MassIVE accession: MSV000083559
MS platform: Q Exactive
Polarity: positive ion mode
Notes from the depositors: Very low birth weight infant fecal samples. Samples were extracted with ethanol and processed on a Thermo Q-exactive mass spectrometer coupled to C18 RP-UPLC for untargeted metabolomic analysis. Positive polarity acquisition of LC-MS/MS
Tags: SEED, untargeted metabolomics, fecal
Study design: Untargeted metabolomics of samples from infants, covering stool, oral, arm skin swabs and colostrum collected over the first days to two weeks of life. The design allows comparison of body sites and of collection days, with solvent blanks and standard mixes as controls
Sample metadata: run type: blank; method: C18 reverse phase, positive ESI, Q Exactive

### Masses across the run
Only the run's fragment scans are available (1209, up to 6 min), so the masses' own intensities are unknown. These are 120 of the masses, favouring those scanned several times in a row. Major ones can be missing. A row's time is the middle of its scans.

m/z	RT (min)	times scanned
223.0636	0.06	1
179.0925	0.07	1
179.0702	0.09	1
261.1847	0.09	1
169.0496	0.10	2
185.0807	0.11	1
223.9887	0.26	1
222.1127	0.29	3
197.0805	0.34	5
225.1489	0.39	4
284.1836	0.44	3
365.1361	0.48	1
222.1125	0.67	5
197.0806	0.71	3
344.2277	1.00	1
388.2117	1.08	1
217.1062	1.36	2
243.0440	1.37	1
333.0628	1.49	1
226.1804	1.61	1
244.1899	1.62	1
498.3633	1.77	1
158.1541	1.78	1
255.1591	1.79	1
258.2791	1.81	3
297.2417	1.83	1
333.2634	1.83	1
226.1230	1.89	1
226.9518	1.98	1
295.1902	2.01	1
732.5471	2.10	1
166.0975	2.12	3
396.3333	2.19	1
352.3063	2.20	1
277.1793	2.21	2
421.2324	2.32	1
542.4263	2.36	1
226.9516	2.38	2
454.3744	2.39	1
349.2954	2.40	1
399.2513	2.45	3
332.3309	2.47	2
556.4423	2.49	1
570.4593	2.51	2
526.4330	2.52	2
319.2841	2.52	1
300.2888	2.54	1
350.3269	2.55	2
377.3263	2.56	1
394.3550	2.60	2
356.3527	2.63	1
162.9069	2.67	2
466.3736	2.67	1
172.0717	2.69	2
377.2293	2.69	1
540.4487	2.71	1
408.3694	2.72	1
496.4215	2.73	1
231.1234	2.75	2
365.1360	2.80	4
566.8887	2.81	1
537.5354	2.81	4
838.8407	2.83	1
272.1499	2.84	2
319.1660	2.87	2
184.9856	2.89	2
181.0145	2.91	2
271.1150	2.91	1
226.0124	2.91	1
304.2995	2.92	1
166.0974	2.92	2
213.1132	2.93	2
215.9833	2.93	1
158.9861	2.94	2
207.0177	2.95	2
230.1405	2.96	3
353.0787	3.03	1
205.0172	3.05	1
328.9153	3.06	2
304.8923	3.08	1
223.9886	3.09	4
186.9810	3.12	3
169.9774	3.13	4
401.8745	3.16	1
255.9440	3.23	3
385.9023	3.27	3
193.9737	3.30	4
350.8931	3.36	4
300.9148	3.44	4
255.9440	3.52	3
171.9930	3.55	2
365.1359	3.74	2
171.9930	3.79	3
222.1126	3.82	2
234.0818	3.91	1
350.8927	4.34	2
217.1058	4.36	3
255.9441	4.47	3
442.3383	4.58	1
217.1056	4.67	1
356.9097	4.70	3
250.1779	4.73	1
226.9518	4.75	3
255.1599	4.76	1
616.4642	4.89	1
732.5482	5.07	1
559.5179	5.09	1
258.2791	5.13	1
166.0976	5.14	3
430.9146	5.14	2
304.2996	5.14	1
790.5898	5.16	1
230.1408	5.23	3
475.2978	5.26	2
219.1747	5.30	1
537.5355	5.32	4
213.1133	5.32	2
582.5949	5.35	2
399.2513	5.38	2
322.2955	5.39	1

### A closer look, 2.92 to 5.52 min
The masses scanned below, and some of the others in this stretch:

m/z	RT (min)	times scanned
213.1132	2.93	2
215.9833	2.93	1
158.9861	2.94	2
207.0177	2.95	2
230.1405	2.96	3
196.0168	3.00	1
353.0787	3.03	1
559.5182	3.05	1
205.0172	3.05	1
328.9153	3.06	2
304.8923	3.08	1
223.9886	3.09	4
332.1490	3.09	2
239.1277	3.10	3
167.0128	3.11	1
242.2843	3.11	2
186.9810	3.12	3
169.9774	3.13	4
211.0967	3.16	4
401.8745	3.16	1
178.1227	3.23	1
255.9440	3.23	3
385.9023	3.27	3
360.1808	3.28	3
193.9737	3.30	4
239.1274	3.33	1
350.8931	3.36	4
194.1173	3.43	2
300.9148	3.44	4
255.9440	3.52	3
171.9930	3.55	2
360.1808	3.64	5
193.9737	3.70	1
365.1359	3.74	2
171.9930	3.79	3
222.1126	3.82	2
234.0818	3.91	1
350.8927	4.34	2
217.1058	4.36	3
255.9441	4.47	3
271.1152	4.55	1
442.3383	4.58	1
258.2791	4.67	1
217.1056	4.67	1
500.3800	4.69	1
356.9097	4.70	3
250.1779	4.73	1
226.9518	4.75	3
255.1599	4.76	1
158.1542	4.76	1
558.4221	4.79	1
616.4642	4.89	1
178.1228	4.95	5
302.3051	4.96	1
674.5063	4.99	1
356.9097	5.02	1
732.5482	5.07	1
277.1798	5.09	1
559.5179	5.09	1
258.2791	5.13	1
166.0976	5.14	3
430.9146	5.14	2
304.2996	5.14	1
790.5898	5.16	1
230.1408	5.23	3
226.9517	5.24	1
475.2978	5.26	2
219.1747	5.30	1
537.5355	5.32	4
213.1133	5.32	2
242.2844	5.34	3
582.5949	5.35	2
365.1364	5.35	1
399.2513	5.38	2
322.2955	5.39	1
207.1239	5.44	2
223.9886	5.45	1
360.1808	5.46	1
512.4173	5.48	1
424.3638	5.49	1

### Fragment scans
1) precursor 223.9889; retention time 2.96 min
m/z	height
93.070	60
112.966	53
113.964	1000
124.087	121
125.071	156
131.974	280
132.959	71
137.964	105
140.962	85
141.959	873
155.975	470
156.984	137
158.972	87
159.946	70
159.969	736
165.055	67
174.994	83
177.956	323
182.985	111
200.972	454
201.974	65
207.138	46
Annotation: Likely inorganic or metal-containing ion.

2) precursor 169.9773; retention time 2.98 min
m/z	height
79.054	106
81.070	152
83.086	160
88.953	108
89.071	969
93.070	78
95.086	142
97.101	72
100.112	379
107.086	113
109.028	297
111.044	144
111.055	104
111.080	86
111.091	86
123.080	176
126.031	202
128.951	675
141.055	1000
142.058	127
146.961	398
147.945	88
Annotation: Not annotated.

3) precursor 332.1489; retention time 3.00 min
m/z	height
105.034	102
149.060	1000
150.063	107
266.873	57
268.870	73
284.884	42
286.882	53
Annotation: Tentative composition C18H22NO5+. Another ion of the same compound would help confirm this.
Peak formulas, by exact mass: 105.034: C7H5O+; 149.060: C9H9O2+

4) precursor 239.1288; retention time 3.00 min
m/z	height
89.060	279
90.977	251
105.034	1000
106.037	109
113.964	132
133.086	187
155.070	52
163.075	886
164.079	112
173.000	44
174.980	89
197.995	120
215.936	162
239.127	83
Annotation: Ion C13H19O4+, likely [M+H]+ of C13H18O4; structure open. This scan alone may not settle the call.
Possible structures for C13H18O4 [M+H]+ (probability): 0.12 2-[2-(2-methoxyethoxy)ethoxy]-1-phenylethanone, COCCOCCOCC(=O)c1ccccc1; 0.08 1-(2-hydroxypropoxy)propan-2-yl benzoate, CC(O)COCC(C)OC(=O)c1ccccc1; 0.80 other
Peak formulas, by exact mass: 89.060: C4H9O2+; 105.034: C7H5O+; 133.086: C6H13O3+; 155.070: C8H11O3+; 163.075: C10H11O2+; 239.127: C13H19O4+ (precursor)

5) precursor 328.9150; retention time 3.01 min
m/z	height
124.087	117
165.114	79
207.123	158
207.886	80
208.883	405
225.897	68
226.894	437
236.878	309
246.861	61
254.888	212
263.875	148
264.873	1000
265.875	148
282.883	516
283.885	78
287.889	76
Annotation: Likely inorganic or metal-containing ion.

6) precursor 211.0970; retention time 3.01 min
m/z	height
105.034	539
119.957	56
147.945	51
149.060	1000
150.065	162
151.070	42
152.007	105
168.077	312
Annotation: Likely 2-(2-Hydroxyethoxy)ethyl benzoate, O=C(OCCOCCO)c1ccccc1 (C11H14O4, [M+H]+). Likely class: Benzene and substituted derivatives.
Possible structures for C11H14O4 [M+H]+ (probability): 0.72 2-(2-Hydroxyethoxy)ethyl benzoate, O=C(OCCOCCO)c1ccccc1; 0.28 other
Peak formulas, by exact mass: 105.034: C7H5O+ benzoyl; 149.060: C9H9O2+ (piece *CCOC(=O)c1ccccc1); 168.077: C9H12O3+•

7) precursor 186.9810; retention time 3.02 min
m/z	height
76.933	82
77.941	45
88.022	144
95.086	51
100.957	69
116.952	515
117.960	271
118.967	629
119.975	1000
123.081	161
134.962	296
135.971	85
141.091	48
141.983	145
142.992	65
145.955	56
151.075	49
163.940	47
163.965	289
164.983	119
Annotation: Likely inorganic or metal-containing ion.

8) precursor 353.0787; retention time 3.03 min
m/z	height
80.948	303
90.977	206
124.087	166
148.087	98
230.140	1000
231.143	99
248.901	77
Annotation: The ion is C18H18KO5+. Another ion of the same compound would help confirm this. Some main peaks are unassigned, so the spectrum may be mixed.

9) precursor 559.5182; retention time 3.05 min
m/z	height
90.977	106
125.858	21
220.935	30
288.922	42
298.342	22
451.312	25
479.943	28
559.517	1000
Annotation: The ion is C34H68N2NaO2+. Another ion of the same compound would help confirm this.

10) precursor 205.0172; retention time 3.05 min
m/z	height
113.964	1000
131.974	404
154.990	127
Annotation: Likely inorganic or metal-containing ion.

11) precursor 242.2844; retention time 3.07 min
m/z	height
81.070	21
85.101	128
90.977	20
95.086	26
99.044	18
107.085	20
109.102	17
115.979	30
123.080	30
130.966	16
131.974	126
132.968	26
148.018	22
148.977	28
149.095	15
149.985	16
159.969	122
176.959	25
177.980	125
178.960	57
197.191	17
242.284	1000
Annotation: Tentative composition C16H36N+.

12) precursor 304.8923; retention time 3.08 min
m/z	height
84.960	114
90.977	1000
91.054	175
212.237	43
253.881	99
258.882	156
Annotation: Likely inorganic or metal-containing ion.

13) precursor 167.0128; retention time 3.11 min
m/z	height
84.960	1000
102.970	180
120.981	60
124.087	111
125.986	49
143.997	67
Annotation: Likely inorganic or metal-containing ion.

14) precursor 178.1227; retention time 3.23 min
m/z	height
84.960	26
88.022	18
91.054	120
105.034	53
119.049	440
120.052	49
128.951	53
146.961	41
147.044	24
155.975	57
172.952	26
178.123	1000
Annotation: The ion is C11H16NO+.
Peak formulas, by exact mass: 91.054: C7H7+; 105.034: C7H5O+; 119.049: C8H7O+; 178.123: C11H16NO+ (precursor)

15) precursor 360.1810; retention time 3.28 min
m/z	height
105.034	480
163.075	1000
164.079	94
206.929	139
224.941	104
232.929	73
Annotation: The ion is C20H26NO5+. Another ion of the same compound would help confirm this.
Peak formulas, by exact mass: 105.034: C7H5O+; 163.075: C10H11O2+

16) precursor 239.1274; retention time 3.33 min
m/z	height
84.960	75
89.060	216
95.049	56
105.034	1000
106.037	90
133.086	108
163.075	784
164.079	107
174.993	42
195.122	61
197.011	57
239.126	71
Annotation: Ion C13H19O4+, likely [M+H]+ of C13H18O4; structure open.
Possible structures for C13H18O4 [M+H]+ (probability): 0.14 2-[2-(2-methoxyethoxy)ethoxy]-1-phenylethanone, COCCOCCOCC(=O)c1ccccc1; 0.09 1-(2-hydroxypropoxy)propan-2-yl benzoate, CC(O)COCC(C)OC(=O)c1ccccc1; 0.77 other
Peak formulas, by exact mass: 89.060: C4H9O2+; 95.049: C6H7O+; 105.034: C7H5O+; 133.086: C6H13O3+; 163.075: C10H11O2+; 239.126: C13H19O4+ (precursor)

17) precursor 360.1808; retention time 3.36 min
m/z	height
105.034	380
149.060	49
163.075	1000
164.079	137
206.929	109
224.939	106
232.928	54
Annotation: The ion is C20H26NO5+. Another ion of the same compound would help confirm this.
Peak formulas, by exact mass: 105.034: C7H5O+; 149.060: C9H9O2+; 163.075: C10H11O2+

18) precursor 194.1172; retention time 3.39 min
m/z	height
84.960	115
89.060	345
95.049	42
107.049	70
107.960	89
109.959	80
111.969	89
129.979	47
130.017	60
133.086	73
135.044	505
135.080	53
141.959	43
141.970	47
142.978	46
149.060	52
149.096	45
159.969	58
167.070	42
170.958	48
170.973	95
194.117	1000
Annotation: The ion is C11H16NO2+.
Peak formulas, by exact mass: 95.049: C6H7O+; 107.049: C7H7O+; 135.044: C8H7O2+; 135.080: C9H11O+; 149.060: C9H9O2+; 149.096: C10H13O+; 194.117: C11H16NO2+ (precursor)

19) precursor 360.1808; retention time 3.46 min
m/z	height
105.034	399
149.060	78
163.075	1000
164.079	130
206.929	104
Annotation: The ion is C20H26NO5+. Another ion of the same compound would help confirm this.
Peak formulas, by exact mass: 105.034: C7H5O+; 149.060: C9H9O2+; 163.075: C10H11O2+

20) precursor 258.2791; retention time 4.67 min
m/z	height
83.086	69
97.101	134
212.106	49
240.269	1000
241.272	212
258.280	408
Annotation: Ion C16H36NO+, likely [M+H]+ of C16H35NO; structure open.
Possible structures for C16H35NO [M+H]+ (probability): 0.22 1-aminohexadecan-2-ol, CCCCCCCCCCCCCCC(O)CN; 0.03 CCCCCCCCCCCCC(O)CCCN (in silico); 0.75 other
Peak formulas, by exact mass: 83.086: C6H11+; 97.101: C7H13+; 240.269: C16H34N+; 258.280: C16H36NO+ (precursor)

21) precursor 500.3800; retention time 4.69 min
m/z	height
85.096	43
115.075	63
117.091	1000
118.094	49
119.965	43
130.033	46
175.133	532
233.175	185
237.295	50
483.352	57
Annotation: PPG (8), CC(O)COC(C)COC(C)COC(C)COC(C)COC(C)COC(C)COC(C)CO or a close isomer (C24H50O9, [M+NH4]+). Likely class: Organooxygen compounds.
Possible structures for C24H50O9 [M+NH4]+ (probability): 0.38 PPG (8), CC(O)COC(C)COC(C)COC(C)COC(C)COC(C)COC(C)COC(C)CO; 0.05 OCCCOCCCOCCCOCCCOCCCOCCCOCCCOCCCO; 0.04 CC(O)COC(C)COC(C)COC(C)COCC(C)OCC(C)OCC(C)OCC(C)O; 0.53 other
Peak formulas, by exact mass: 115.075: C6H11O2+; 117.091: C6H13O2+; 175.133: C9H19O3+; 233.175: C12H25O4+; 483.352: C24H51O9+

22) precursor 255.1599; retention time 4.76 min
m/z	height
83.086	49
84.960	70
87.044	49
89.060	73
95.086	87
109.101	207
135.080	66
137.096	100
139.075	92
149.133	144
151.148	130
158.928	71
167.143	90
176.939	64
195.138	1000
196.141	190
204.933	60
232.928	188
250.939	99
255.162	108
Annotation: Ion C14H23O4+, likely [M+H]+ of C14H22O4; structure open.
Peak formulas, by exact mass: 83.086: C6H11+; 87.044: C4H7O2+; 95.086: C7H11+; 109.101: C8H13+; 135.080: C9H11O+; 137.096: C9H13O+; 139.075: C8H11O2+; 149.133: C11H17+; 151.148: C11H19+; 167.143: C11H19O+; 195.138: C12H19O2+; 255.162: C14H23O4+ (precursor)

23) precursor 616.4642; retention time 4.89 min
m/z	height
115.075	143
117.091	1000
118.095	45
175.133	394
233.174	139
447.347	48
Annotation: PPG (10), CC(O)COC(C)COC(C)COC(C)COC(C)COC(C)COC(C)COC(C)COC(C)COC(C)CO or a close isomer (C30H62O11, [M+NH4]+). Likely class: Organooxygen compounds.
Possible structures for C30H62O11 [M+NH4]+ (probability): 0.24 PPG (10), CC(O)COC(C)COC(C)COC(C)COC(C)COC(C)COC(C)COC(C)COC(C)COC(C)CO; 0.10 CC(O)COC(C)COC(C)COC(C)COC(C)COCC(C)OCC(C)OCC(C)OCC(C)OCC(C)O; 0.66 other
Peak formulas, by exact mass: 115.075: C6H11O2+; 117.091: C6H13O2+; 175.133: C9H19O3+; 233.174: C12H25O4+

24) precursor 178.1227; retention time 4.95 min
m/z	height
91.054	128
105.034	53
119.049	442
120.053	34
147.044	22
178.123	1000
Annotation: The ion is C11H16NO+.
Peak formulas, by exact mass: 91.054: C7H7+; 105.034: C7H5O+; 119.049: C8H7O+; 178.123: C11H16NO+ (precursor)

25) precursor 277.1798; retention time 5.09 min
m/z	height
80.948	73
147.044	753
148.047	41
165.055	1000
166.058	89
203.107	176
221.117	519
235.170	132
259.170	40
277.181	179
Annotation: The ion is C17H25O3+. Likely class: Cinnamic acids and derivatives.
Peak formulas, by exact mass: 147.044: C9H7O2+; 165.055: C9H9O3+; 203.107: C13H15O2+; 221.117: C13H17O3+; 235.170: C15H23O2+; 259.170: C17H23O2+; 277.181: C17H25O3+ (precursor)

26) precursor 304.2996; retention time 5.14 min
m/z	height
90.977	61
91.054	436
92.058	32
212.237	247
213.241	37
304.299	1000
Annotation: Benzododecinium, CCCCCCCCCCCC[N+](C)(C)Cc1ccccc1 or a close isomer (C21H38N, [M]+). Likely class: Benzene and substituted derivatives.
Possible structures for C21H38N [M]+ (probability): 0.46 Benzododecinium, CCCCCCCCCCCC[N+](C)(C)Cc1ccccc1; 0.54 other
Peak formulas, by exact mass: 91.054: C7H7+; 212.237: C14H30N+; 304.299: C21H38N+ (precursor)

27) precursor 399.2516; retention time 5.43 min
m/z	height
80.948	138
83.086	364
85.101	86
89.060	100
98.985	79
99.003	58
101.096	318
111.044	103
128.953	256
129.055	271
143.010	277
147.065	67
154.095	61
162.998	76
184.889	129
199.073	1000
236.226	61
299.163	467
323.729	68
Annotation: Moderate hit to Tri(butoxyethyl)phosphate, CCCCOCCOP(=O)(OCCOCCCC)OCCOCCCC; C18H39O7P as [M+H]+. The formula is firmer than the structure. (Organic acids and derivatives > Organic phosphoric acids and derivatives).
Peak formulas, by exact mass: 83.086: C6H11+; 98.985: H4O4P+; 101.096: C6H13O+; 143.010: C2H8O5P+; 199.073: C6H16O5P+; 299.163: C12H28O6P+

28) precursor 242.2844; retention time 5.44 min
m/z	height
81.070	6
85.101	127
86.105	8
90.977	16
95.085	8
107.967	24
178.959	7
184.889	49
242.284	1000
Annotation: The ion is C16H36N+. Likely class: Organonitrogen compounds.
Peak formulas, by exact mass: 85.101: C6H13+; 242.284: C16H36N+ (precursor)

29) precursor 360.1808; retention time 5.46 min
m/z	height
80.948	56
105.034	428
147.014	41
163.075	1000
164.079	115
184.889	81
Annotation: The ion is C20H26NO5+. Another ion of the same compound would help confirm this.
Peak formulas, by exact mass: 105.034: C7H5O+; 163.075: C10H11O2+

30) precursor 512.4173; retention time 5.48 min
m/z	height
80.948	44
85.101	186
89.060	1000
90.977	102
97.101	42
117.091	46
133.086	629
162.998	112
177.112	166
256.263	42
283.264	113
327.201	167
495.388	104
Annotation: Ion C26H58NO8+, likely [M+NH4]+ of C26H54O8; structure open. Likely class: Organooxygen compounds.
Peak formulas, by exact mass: 85.101: C6H13+; 89.060: C4H9O2+; 97.101: C7H13+; 117.091: C6H13O2+; 133.086: C6H13O3+; 177.112: C8H17O4+; 256.263: C16H34NO+; 327.201: C14H31O8+; 495.388: C26H55O8+

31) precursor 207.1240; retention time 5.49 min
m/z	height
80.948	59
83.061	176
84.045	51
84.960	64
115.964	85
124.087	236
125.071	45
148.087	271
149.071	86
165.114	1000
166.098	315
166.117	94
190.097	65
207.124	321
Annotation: The ion is C10H15N4O+.
Peak formulas, by exact mass: 83.061: C4H7N2+; 84.045: C4H6NO+; 124.087: C6H10N3+; 125.071: C6H9N2O+; 148.087: C8H10N3+; 149.071: C8H9N2O+; 165.114: C8H13N4+; 166.098: C8H12N3O+; 190.097: C10H12N3O+; 207.124: C10H15N4O+ (precursor)

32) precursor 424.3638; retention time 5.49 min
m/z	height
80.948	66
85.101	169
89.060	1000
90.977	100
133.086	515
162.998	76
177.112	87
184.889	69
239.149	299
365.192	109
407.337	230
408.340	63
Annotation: Laureth-5, CCCCCCCCCCCCOCCOCCOCCOCCOCCO or a close isomer (C22H46O6, [M+NH4]+). Likely class: Organooxygen compounds.
Possible structures for C22H46O6 [M+NH4]+ (probability): 0.40 Laureth-5, CCCCCCCCCCCCOCCOCCOCCOCCOCCO; 0.60 other
Peak formulas, by exact mass: 85.101: C6H13+; 239.149: C10H23O6+; 407.337: C22H47O6+

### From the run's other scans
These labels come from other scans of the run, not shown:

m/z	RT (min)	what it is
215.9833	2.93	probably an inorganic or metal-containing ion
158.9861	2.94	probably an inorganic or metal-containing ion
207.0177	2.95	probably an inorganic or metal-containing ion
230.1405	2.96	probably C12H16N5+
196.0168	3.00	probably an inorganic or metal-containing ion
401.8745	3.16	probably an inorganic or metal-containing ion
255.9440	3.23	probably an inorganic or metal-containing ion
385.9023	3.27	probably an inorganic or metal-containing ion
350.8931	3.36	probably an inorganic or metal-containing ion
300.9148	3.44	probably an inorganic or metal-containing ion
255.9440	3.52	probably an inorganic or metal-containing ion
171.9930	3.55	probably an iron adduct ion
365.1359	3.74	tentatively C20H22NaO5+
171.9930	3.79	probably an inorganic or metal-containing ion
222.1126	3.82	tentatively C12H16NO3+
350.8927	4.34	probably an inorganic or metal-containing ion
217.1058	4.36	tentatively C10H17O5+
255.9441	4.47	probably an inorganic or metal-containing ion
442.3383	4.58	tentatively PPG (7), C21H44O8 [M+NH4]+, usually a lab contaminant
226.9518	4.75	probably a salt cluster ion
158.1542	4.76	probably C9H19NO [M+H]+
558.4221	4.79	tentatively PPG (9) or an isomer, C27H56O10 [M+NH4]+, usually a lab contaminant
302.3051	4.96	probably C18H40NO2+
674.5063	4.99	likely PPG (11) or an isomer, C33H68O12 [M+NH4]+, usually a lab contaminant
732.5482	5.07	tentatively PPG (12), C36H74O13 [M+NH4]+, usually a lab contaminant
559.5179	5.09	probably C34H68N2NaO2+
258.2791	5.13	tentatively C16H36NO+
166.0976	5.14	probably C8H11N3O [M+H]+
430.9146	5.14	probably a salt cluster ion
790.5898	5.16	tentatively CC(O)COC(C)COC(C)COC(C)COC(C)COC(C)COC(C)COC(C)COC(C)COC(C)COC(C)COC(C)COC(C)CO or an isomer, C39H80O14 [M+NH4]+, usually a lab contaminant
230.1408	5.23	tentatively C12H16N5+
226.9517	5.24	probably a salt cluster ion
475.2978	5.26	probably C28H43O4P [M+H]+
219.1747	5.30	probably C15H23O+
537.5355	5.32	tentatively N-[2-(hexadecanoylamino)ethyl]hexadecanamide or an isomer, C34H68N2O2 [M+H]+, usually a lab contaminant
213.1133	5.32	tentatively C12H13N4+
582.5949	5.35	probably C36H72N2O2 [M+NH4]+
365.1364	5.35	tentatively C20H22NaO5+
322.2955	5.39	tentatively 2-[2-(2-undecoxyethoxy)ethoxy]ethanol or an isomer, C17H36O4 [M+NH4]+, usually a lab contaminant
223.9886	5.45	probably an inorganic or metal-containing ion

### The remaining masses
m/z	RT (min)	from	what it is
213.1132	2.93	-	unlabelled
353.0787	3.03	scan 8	probably C18H18KO5+ (the spectrum may be mixed)
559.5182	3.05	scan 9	probably C34H68N2NaO2+
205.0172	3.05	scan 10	probably an inorganic or metal-containing ion
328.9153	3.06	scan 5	probably an inorganic or metal-containing ion
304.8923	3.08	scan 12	probably an inorganic or metal-containing ion
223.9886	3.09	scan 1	probably an inorganic or metal-containing ion
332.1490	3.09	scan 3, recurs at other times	tentatively C18H22NO5+ (perhaps background, or a peak's tail)
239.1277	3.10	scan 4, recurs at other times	probably C13H18O4 [M+H]+ (perhaps background, or a peak's tail)
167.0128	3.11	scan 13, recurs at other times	probably an inorganic or metal-containing ion (perhaps background, or a peak's tail)
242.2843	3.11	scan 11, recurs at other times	tentatively C16H36N+ (perhaps background, or a peak's tail)
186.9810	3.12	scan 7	probably an inorganic or metal-containing ion
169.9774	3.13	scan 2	unlabelled
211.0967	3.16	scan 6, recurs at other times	likely 2-(2-Hydroxyethoxy)ethyl benzoate, C11H14O4 [M+H]+, usually a lab contaminant (perhaps background, or a peak's tail)
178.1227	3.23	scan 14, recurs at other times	C11H16NO+ (perhaps background, or a peak's tail)
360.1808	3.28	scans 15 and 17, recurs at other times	probably C20H26NO5+ (perhaps background, or a peak's tail)
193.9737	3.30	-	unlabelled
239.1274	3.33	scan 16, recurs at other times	probably C13H18O4 [M+H]+ (perhaps background, or a peak's tail)
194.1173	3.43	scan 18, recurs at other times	C11H16NO2+ (perhaps background, or a peak's tail)
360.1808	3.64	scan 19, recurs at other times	probably C20H26NO5+ (perhaps background, or a peak's tail)
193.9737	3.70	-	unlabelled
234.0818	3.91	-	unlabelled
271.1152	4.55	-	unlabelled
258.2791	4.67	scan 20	probably C16H35NO [M+H]+
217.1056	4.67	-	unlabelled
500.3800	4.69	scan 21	PPG (8) or an isomer, C24H50O9 [M+NH4]+, usually a lab contaminant
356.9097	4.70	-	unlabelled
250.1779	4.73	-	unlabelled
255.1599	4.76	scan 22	probably C14H22O4 [M+H]+
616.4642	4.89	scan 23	PPG (10) or an isomer, C30H62O11 [M+NH4]+, usually a lab contaminant
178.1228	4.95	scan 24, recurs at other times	C11H16NO+ (perhaps background, or a peak's tail)
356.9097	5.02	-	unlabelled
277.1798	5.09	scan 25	C17H25O3+
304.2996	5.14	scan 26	Benzododecinium or an isomer, C21H38N [M]+, usually a lab contaminant
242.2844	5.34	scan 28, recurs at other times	C16H36N+ (perhaps background, or a peak's tail)
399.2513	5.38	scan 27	tentatively Tri(butoxyethyl)phosphate or an isomer, C18H39O7P [M+H]+, usually a lab contaminant
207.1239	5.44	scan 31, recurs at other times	C10H15N4O+ (perhaps background, or a peak's tail)
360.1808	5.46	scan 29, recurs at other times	probably C20H26NO5+ (perhaps background, or a peak's tail)
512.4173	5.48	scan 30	probably C26H54O8 [M+NH4]+
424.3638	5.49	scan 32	Laureth-5 or an isomer, C22H46O6 [M+NH4]+, usually a lab contaminant